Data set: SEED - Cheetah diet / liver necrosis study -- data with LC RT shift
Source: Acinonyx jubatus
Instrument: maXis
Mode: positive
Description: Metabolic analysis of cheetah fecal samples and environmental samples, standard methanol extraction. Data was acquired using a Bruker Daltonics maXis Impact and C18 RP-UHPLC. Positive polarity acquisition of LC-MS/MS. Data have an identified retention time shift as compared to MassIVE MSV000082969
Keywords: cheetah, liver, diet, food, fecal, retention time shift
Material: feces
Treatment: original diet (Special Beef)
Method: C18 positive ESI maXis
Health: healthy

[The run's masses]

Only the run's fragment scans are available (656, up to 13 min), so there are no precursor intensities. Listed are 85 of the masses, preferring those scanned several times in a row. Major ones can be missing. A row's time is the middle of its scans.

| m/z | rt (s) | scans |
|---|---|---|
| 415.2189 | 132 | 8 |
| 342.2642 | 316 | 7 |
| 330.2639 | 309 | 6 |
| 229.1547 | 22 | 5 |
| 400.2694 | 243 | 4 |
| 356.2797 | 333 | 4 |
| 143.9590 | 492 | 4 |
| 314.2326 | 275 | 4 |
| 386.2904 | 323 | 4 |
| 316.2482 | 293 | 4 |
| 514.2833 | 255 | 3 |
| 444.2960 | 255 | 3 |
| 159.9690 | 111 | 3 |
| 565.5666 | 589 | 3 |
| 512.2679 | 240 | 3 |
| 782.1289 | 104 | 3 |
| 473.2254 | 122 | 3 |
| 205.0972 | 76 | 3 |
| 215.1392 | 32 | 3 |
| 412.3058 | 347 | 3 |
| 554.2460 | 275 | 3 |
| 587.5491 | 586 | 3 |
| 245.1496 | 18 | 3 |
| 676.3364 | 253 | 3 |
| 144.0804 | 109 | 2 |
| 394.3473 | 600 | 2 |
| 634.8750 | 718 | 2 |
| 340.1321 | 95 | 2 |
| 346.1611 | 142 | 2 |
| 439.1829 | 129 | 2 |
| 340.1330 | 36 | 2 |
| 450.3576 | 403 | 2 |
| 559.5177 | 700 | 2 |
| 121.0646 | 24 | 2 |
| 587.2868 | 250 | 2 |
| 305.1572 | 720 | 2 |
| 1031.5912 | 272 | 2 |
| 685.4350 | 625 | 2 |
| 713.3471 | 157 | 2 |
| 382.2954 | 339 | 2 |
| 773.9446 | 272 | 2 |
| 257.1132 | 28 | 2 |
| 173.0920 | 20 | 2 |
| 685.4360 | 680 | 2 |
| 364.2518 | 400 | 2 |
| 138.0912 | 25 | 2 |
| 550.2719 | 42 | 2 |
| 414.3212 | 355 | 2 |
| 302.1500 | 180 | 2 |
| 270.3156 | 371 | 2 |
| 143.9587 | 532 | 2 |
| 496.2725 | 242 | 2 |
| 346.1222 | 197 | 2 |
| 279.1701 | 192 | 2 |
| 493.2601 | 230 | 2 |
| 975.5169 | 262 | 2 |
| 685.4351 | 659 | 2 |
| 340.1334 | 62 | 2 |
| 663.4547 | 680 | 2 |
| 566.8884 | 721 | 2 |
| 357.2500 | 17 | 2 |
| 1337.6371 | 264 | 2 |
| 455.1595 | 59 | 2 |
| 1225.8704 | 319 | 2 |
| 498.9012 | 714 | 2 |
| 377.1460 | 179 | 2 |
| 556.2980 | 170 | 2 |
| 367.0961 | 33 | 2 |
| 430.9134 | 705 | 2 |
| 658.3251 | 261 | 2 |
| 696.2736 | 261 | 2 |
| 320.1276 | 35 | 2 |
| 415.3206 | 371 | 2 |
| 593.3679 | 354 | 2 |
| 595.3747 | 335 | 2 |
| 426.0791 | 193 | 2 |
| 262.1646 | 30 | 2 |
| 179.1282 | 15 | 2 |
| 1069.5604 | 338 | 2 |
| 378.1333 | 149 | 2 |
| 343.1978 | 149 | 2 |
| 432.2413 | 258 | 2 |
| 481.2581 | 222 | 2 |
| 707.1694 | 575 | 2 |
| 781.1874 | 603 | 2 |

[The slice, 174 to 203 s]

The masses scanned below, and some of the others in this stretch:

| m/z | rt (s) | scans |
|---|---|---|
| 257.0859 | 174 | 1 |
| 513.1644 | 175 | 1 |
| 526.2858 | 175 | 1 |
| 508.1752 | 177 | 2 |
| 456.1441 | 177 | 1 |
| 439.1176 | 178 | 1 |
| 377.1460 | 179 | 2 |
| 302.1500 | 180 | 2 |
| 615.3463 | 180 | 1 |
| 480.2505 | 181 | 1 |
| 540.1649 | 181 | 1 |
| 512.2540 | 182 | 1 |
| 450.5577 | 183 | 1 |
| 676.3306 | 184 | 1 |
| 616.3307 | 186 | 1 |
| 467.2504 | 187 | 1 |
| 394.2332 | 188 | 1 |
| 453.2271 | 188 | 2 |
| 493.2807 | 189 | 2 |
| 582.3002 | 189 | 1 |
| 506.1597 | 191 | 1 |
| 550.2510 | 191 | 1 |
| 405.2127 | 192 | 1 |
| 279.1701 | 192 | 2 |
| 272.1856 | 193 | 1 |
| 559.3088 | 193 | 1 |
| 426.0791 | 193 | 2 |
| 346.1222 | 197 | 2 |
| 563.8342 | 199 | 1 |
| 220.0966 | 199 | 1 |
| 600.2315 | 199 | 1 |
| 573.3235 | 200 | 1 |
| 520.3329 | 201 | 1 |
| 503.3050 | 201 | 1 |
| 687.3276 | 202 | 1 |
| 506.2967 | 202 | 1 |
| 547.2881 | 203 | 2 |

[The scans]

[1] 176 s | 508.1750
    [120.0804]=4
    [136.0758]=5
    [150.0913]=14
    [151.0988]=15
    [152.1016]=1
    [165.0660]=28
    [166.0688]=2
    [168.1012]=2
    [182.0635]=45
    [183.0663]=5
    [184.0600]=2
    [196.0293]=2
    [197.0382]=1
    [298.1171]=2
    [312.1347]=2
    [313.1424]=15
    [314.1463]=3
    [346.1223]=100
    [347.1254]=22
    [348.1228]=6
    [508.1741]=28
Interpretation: Best ion formula, uncertain: C23H30N3O8S+.
Structure candidates for C23H29N3O8S [M+H]+, most likely first: COc1cc2[nH]c(SCc3ncc(C)c(OC)c3C)nc2cc1OC1OC(CO)C(O)C(O)C1O (in silico) 0.11; none of these 0.89
Assigned peaks: 136.0758 C8H10NO+; 150.0913 C9H12NO+; 151.0988 C9H13NO+•; 165.0660 C8H9N2O2+; 182.0635 C9H12NOS+; 346.1223 C17H20N3O3S+; 508.1741 C23H30N3O8S+ (precursor)

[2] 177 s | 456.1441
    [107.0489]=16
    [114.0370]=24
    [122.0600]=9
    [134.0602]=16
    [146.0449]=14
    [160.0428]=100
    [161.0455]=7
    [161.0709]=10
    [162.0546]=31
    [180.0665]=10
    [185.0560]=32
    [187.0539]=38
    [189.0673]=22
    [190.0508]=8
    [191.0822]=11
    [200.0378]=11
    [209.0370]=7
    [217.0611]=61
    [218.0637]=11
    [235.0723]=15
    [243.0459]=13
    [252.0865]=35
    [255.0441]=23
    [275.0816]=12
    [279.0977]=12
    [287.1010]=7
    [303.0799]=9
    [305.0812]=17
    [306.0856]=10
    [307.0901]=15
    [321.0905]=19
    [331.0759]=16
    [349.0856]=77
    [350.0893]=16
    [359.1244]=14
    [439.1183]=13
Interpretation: Best ion formula, uncertain: C19H26N3O8S+.
Assigned peaks: 107.0489 C7H7O+; 114.0370 C5H8NS+; 122.0600 C7H8NO+; 134.0602 C8H8NO+; 146.0449 C5H8NO4+; 160.0428 C6H10NO2S+; 161.0709 C9H9N2O+; 162.0546 C9H8NO2+; 185.0560 C7H9N2O4+; 191.0822 C10H11N2O2+; 200.0378 C8H10NO3S+; 209.0370 C9H9N2O2S+; 217.0611 C11H9N2O3+; 243.0459 C12H9N3OS+•; 252.0865 C12H14NO5+; 255.0441 C10H11N2O4S+; 275.0816 C17H11N2O2+; 279.0977 C13H15N2O5+; 303.0799 C15H15N2O3S+; 307.0901 C18H15N2OS+; 321.0905 C15H17N2O4S+; 349.0856 C16H17N2O5S+; 359.1244 C18H19N2O6+; 439.1183 C19H23N2O8S+ (loss of NH3)

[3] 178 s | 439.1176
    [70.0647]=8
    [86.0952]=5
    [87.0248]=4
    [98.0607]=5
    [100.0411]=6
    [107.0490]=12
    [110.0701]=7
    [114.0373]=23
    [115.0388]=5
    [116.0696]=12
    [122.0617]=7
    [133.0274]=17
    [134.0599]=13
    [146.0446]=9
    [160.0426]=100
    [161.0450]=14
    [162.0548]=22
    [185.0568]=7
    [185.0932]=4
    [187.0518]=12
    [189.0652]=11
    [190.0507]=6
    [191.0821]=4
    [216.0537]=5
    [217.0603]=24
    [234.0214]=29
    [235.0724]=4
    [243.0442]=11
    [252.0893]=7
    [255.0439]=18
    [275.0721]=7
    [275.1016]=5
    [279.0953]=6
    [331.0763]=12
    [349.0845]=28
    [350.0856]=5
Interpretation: Best ion formula, uncertain: C19H23N2O8S+.
Assigned peaks: 70.0647 C4H8N+; 98.0607 C5H8NO+; 107.0490 C7H7O+; 114.0373 C5H8NS+; 116.0696 C5H10NO2+; 133.0274 C8H5O2+; 134.0599 C8H8NO+; 146.0446 C5H8NO4+; 160.0426 C6H10NO2S+; 162.0548 C9H8NO2+; 189.0652 C10H9N2O2+; 190.0507 C10H8NO3+; 191.0821 C10H11N2O2+; 216.0537 C5H14NO6S+; 217.0603 C11H9N2O3+; 234.0214 C11H8NO3S+; 252.0893 C9H18NO5S+; 275.1016 C14H15N2O4+; 279.0953 C17H15N2S+; 349.0845 C16H17N2O5S+ (loss of C3H6O3)

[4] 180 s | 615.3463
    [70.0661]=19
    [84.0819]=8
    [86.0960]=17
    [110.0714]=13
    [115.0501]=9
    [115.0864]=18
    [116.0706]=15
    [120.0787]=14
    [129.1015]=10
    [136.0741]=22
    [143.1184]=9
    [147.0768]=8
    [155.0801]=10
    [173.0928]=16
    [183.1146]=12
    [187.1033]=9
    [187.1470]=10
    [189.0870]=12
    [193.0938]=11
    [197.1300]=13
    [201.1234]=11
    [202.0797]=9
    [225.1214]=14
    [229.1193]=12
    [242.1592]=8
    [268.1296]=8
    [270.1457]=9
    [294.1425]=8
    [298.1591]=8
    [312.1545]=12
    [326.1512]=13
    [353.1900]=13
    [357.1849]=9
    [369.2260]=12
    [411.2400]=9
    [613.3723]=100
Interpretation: C26H47N8O9+; most likely C26H46N8O9 as [M+H]+. No structure assigned. A better scan would help confirm this.
Assigned peaks: 86.0960 C5H12N+; 110.0714 C5H8N3+; 115.0501 C4H7N2O2+; 115.0864 C5H11N2O+; 116.0706 C5H10NO2+; 129.1015 C6H13N2O+; 136.0741 C6H8N4+•; 143.1184 C7H15N2O+; 147.0768 C5H11N2O3+; 155.0801 C5H9N5O+•; 173.0928 C7H13N2O3+; 187.1470 C14H19+; 189.0870 C7H13N2O4+; 201.1234 C9H17N2O3+; 229.1193 C11H13N6+; 312.1545 C14H22N3O5+; 369.2260 C20H33O6+

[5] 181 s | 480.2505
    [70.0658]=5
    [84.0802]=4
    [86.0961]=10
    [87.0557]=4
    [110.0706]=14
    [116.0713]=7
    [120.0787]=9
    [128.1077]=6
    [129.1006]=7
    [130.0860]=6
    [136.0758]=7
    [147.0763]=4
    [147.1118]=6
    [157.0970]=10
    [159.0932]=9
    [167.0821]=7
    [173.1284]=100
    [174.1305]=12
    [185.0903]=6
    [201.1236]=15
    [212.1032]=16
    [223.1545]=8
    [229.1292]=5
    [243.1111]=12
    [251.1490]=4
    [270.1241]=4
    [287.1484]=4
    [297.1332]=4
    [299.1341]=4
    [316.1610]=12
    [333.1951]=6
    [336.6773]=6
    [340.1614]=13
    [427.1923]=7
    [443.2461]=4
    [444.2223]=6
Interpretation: Low-mass fragments fit 173.1284 C8H17N2O2+, 157.0970 C7H13N2O2+, 136.0758 C8H10NO+, 130.0860 C6H12NO2+, 110.0706 C5H8N3+, 86.0961 C5H12N+.

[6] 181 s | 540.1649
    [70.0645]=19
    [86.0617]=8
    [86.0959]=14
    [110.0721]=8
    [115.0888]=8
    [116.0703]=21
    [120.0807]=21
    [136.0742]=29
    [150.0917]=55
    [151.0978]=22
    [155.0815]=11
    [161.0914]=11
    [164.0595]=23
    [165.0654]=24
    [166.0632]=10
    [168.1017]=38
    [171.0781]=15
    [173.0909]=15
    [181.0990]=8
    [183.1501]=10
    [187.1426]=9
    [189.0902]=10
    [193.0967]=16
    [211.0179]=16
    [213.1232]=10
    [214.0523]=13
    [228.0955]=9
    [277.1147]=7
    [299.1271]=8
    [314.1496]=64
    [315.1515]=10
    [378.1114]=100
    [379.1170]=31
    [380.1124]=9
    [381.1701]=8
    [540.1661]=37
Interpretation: Precursor loses C6H10O5 to 378.1114. Low-mass fragments fit 161.0914 C6H13N2O3+, 155.0815 C7H11N2O2+, 150.0917 C9H12NO+, 120.0807 C8H10N+, 116.0703 C5H10NO2+, 86.0959 C5H12N+, 70.0645 C4H8N+. Commonly read as 120.0807 (phenylalanine immonium), 70.0645 (proline immonium), though other structures fit.

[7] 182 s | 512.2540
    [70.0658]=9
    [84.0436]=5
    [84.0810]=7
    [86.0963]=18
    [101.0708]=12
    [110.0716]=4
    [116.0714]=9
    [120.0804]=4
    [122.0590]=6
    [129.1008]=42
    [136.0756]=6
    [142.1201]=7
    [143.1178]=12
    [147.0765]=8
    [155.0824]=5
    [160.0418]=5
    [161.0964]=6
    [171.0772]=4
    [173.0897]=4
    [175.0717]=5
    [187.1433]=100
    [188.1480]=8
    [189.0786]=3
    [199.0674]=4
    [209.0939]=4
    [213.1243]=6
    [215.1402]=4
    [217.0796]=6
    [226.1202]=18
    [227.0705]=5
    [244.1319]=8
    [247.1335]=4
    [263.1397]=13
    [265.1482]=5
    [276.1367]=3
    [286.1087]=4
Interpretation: Low-mass fragments fit 147.0765 C5H11N2O3+, 143.1178 C7H15N2O+, 136.0756 C8H10NO+, 101.0708 C4H9N2O+, 86.0963 C5H12N+, 84.0810 C5H10N+.

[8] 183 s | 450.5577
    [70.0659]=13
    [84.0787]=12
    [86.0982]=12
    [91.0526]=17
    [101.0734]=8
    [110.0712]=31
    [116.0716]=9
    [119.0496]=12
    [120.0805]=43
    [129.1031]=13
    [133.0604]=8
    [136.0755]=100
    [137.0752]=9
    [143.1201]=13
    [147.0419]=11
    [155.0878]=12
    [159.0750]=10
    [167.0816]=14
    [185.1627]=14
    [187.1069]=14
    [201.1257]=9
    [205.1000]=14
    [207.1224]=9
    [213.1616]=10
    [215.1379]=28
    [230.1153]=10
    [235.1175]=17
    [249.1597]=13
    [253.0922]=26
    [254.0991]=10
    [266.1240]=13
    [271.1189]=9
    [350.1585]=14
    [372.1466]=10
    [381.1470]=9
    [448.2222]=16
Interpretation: Low-mass fragments fit 167.0816 C8H11N2O2+, 136.0755 C8H10NO+, 120.0805 C8H10N+, 110.0712 C5H8N3+. Commonly read as 136.0755 (tyrosine immonium), 120.0805 (phenylalanine immonium), 110.0712 (histidine immonium), though other structures fit.

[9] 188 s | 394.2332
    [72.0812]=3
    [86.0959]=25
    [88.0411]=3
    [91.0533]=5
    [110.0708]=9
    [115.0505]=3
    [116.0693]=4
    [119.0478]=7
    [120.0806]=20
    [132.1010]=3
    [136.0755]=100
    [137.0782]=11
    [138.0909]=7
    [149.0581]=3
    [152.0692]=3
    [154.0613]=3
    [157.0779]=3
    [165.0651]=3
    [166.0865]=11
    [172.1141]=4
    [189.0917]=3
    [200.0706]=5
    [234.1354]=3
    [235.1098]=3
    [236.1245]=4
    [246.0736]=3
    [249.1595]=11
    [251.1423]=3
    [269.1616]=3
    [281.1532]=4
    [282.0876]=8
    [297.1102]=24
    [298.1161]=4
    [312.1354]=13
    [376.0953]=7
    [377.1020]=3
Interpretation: C20H32N3O5+; most likely C20H31N3O5 as [M+H]+. No structure assigned.
Structure candidates for C20H31N3O5 [M+H]+, most likely first: Leu-Tyr-Val, CC(C)CC(N)C(=O)NC(Cc1ccc(O)cc1)C(=O)NC(C(=O)O)C(C)C 0.06; Ile-Tyr-Val, CCC(C)C(N)C(=O)NC(Cc1ccc(O)cc1)C(=O)NC(C(=O)O)C(C)C 0.06; Tyr-Val-Ile, CCC(C)C(NC(=O)C(NC(=O)C(N)Cc1ccc(O)cc1)C(C)C)C(=O)O 0.05; Tyr-Leu-Val, CC(C)CC(NC(=O)C(N)Cc1ccc(O)cc1)C(=O)NC(C(=O)O)C(C)C 0.05; none of these 0.78
Assigned peaks: 86.0959 C5H12N+; 91.0533 C7H7+; 110.0708 C5H8N3+; 120.0806 C8H10N+; 136.0755 C8H10NO+; 138.0909 C8H12NO+; 166.0865 C9H12NO2+; 200.0706 C12H10NO2+; 236.1245 C8H18N3O5+; 249.1595 C14H21N2O2+; 281.1532 C19H21O2+

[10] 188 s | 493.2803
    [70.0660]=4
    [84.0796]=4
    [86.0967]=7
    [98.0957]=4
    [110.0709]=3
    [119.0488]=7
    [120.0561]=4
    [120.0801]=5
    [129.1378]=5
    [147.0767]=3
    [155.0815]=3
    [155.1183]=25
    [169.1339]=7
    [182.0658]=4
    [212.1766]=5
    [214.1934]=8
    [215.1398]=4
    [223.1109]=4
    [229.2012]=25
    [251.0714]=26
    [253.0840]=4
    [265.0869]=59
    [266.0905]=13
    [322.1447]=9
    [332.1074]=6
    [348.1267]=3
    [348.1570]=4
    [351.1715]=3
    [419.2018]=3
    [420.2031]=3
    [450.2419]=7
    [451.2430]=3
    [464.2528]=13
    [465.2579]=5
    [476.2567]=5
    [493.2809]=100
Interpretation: The ion is C28H37N4O4+.

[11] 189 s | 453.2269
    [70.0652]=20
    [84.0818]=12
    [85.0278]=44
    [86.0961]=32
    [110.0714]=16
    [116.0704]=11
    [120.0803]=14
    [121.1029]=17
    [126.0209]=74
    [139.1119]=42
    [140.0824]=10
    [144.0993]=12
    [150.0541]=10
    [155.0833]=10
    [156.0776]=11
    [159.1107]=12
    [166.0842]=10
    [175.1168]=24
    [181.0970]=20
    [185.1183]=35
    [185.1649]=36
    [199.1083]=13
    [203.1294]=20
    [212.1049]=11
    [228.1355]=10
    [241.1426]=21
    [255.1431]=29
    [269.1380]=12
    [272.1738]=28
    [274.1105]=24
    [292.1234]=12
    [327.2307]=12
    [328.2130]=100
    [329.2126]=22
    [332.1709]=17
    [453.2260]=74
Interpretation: C19H37N2O8S+; most likely C19H36N2O8S as [M+H]+. No structure assigned.
Structure candidates for C19H36N2O8S [M+H]+, most likely first: C[N+](C)(C)CC(CC(=O)[O-])OC(=O)CCCCCCCCC(=O)NCCS(=O)(=O)O (in silico) 0.21; none of these 0.79
Assigned peaks: 70.0652 C4H8N+; 85.0278 C4H5O2+; 86.0961 C5H12N+; 116.0704 C5H10NO2+; 120.0803 C8H10N+; 139.1119 C9H15O+; 150.0541 C8H8NO2+; 181.0970 C9H13N2O2+; 185.1649 C10H21N2O+; 199.1083 C9H15N2O3+; 203.1294 C13H17NO+•; 212.1049 C11H16O4+•; 241.1426 C13H21O4+; 255.1431 C10H23O7+; 269.1380 C14H21O5+; 274.1105 C12H20NO4S+; 332.1709 C15H26NO7+; 453.2260 C19H37N2O8S+ (precursor)

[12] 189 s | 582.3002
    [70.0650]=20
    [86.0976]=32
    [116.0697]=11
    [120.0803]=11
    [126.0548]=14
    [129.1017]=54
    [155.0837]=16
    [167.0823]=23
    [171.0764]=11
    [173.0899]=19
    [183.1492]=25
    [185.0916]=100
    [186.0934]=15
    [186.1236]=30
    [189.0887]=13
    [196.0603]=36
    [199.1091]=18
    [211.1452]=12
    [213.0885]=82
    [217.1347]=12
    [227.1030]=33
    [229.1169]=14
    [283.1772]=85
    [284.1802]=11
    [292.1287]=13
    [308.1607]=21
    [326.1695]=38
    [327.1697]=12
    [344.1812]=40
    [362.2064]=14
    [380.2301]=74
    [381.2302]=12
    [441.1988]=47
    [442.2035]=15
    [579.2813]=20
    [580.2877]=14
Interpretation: Low-mass fragments fit 171.0764 C7H11N2O3+, 126.0548 C6H8NO2+, 120.0803 C8H10N+, 70.0650 C4H8N+. Commonly read as 70.0650 (proline immonium), though other structures fit. Tentative formulas, best first: C26H45N3NaO10+ 0.12.

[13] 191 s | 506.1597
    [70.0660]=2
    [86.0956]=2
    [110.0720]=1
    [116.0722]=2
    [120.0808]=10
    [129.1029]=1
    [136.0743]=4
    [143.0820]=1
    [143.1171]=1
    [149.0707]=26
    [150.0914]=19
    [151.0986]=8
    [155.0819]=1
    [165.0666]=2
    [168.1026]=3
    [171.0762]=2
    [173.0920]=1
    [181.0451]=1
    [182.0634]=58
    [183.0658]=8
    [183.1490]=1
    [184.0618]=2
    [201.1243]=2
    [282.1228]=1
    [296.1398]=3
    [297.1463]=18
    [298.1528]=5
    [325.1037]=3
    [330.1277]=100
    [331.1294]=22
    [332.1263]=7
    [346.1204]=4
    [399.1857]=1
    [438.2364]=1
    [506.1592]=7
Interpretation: C23H28N3O8S+; most likely C23H27N3O8S as [M+H]+. No structure assigned. Class: Benzimidazoles.
Assigned peaks: 120.0808 C8H10N+; 149.0707 C8H9N2O+; 150.0914 C9H12NO+; 182.0634 C9H12NOS+; 297.1463 C17H19N3O2+•; 330.1277 C17H20N3O2S+; 332.1263 C13H22N3O5S+; 346.1204 C17H20N3O3S+; 506.1592 C23H28N3O8S+ (precursor)

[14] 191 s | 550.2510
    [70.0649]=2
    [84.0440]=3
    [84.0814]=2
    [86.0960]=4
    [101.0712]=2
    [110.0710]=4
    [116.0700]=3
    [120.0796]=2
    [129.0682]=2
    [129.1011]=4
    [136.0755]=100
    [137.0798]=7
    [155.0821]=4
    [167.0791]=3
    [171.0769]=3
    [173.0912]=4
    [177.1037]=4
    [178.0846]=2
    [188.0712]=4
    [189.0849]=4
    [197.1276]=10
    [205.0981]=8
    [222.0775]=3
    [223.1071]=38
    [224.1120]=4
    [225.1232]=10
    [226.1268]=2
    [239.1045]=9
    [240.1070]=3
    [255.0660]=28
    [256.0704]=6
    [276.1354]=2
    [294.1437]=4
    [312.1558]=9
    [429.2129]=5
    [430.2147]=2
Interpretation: C25H36N5O9+; most likely C25H35N5O9 as [M+H]+. No structure assigned.
Assigned peaks: 136.0755 C8H10NO+; 155.0821 C7H11N2O2+; 188.0712 C11H10NO2+; 197.1276 C10H17N2O2+; 223.1071 C11H15N2O3+; 225.1232 C11H17N2O3+; 312.1558 C14H22N3O5+

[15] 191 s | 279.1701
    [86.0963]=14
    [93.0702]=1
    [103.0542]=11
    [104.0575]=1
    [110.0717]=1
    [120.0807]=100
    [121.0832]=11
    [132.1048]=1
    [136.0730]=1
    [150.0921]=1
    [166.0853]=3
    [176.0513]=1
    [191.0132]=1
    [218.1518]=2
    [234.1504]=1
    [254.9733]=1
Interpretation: [M+H]+ of C15H22N2O3; a weak lead is H-Phe-Leu-OH, CC(C)CC(NC(=O)C(N)Cc1ccccc1)C(=O)O or something close to it. Class: Carboxylic acids and derivatives.
Assigned peaks: 86.0963 C5H12N+; 103.0542 C8H7+; 120.0807 C8H10N+

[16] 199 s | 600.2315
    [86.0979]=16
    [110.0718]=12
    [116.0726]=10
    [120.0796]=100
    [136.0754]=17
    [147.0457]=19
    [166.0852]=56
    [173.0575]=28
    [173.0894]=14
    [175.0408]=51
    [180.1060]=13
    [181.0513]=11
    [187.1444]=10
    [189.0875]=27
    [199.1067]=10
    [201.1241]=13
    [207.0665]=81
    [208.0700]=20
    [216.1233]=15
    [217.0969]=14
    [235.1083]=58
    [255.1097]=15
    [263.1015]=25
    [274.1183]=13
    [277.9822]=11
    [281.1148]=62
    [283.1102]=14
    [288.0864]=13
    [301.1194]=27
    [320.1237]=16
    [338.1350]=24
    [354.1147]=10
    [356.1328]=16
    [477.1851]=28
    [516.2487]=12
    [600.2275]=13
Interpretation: C28H34N5O10+; most likely C28H33N5O10 as [M+H]+. No structure assigned. A better scan would help confirm this.
Structure candidates for C28H33N5O10 [M+H]+, most likely first: NC(Cc1ccccc1)C(=O)NC(CC(=O)O)C(=O)NCC(=O)NC(CC(=O)O)C(=O)NC(Cc1ccccc1)C(=O)O (in silico) 0.19; none of these 0.81
Assigned peaks: 110.0718 C5H8N3+; 136.0754 C8H10NO+; 173.0575 C9H7N3O+•; 187.1444 C9H19N2O2+; 189.0875 C7H13N2O4+; 199.1067 C9H15N2O3+; 201.1241 C9H17N2O3+; 207.0665 C12H7N4+; 217.0969 C12H13N2O2+; 235.1083 C12H15N2O3+; 255.1097 C12H17NO5+•; 263.1015 C13H15N2O4+; 274.1183 C14H16N3O3+; 281.1148 C16H15N3O2+•; 283.1102 C19H13N3+•; 288.0864 C15H14NO5+; 320.1237 C15H18N3O5+; 338.1350 C15H20N3O6+; 354.1147 C11H20N3O10+; 356.1328 C16H22NO8+; 600.2275 C28H34N5O10+ (precursor)

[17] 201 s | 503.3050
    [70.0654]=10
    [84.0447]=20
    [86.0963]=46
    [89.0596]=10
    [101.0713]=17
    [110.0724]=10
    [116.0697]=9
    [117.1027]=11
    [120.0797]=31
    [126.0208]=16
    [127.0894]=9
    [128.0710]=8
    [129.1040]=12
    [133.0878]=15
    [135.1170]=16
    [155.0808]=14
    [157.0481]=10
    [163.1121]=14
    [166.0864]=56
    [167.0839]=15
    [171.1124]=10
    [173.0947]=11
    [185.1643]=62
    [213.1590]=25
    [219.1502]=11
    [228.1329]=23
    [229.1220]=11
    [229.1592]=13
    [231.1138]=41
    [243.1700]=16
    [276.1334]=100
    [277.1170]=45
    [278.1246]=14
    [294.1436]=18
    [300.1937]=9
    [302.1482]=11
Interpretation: Low-mass fragments fit 171.1124 C8H15N2O2+, 166.0864 C9H12NO2+, 163.1121 C11H15O+, 135.1170 C10H15+, 128.0710 C6H10NO2+, 117.1027 C5H13N2O+, 101.0713 C4H9N2O+, 89.0596 C4H9O2+, 86.0963 C5H12N+, 84.0447 C4H6NO+, 70.0654 C4H8N+. Commonly read as 86.0963 (leucine or isoleucine immonium), 84.0447 (glutamate or glutamine fragment), though other structures fit.

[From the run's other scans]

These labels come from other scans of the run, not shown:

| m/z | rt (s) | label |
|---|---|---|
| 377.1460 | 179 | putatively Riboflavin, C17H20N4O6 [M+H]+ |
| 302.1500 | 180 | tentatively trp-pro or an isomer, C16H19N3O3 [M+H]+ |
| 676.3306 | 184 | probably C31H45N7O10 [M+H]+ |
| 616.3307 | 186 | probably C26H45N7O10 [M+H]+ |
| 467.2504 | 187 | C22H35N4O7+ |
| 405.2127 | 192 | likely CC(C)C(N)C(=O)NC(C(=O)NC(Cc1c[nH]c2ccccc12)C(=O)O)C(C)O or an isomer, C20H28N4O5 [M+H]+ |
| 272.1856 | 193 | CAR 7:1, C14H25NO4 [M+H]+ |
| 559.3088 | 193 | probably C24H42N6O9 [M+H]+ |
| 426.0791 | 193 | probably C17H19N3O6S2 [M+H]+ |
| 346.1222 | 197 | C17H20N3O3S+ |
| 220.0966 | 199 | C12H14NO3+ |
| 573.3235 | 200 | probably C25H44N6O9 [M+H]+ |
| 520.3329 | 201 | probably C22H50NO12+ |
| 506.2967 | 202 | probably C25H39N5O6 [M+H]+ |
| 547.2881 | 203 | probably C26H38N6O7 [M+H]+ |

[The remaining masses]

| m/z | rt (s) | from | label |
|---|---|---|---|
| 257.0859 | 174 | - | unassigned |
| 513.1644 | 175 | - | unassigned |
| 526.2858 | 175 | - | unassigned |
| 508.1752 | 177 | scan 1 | tentatively C23H30N3O8S+ |
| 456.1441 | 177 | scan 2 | tentatively C19H26N3O8S+ |
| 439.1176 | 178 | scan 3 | tentatively C19H23N2O8S+ |
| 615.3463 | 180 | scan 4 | probably C26H46N8O9 [M+H]+ |
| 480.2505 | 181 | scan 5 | unassigned |
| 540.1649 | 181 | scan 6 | unassigned |
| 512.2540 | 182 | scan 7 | unassigned |
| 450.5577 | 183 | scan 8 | unassigned |
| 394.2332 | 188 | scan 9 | probably C20H31N3O5 [M+H]+ |
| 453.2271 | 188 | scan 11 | probably C19H36N2O8S [M+H]+ |
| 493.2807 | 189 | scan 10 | probably C28H37N4O4+ |
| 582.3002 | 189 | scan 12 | unassigned |
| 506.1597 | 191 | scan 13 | probably C23H27N3O8S [M+H]+ |
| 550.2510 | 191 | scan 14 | probably C25H35N5O9 [M+H]+ |
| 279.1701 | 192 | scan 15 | tentatively H-Phe-Leu-OH or an isomer, C15H22N2O3 [M+H]+ |
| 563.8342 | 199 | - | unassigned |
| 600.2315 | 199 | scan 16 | probably C28H33N5O10 [M+H]+ |
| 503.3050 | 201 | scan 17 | unassigned |
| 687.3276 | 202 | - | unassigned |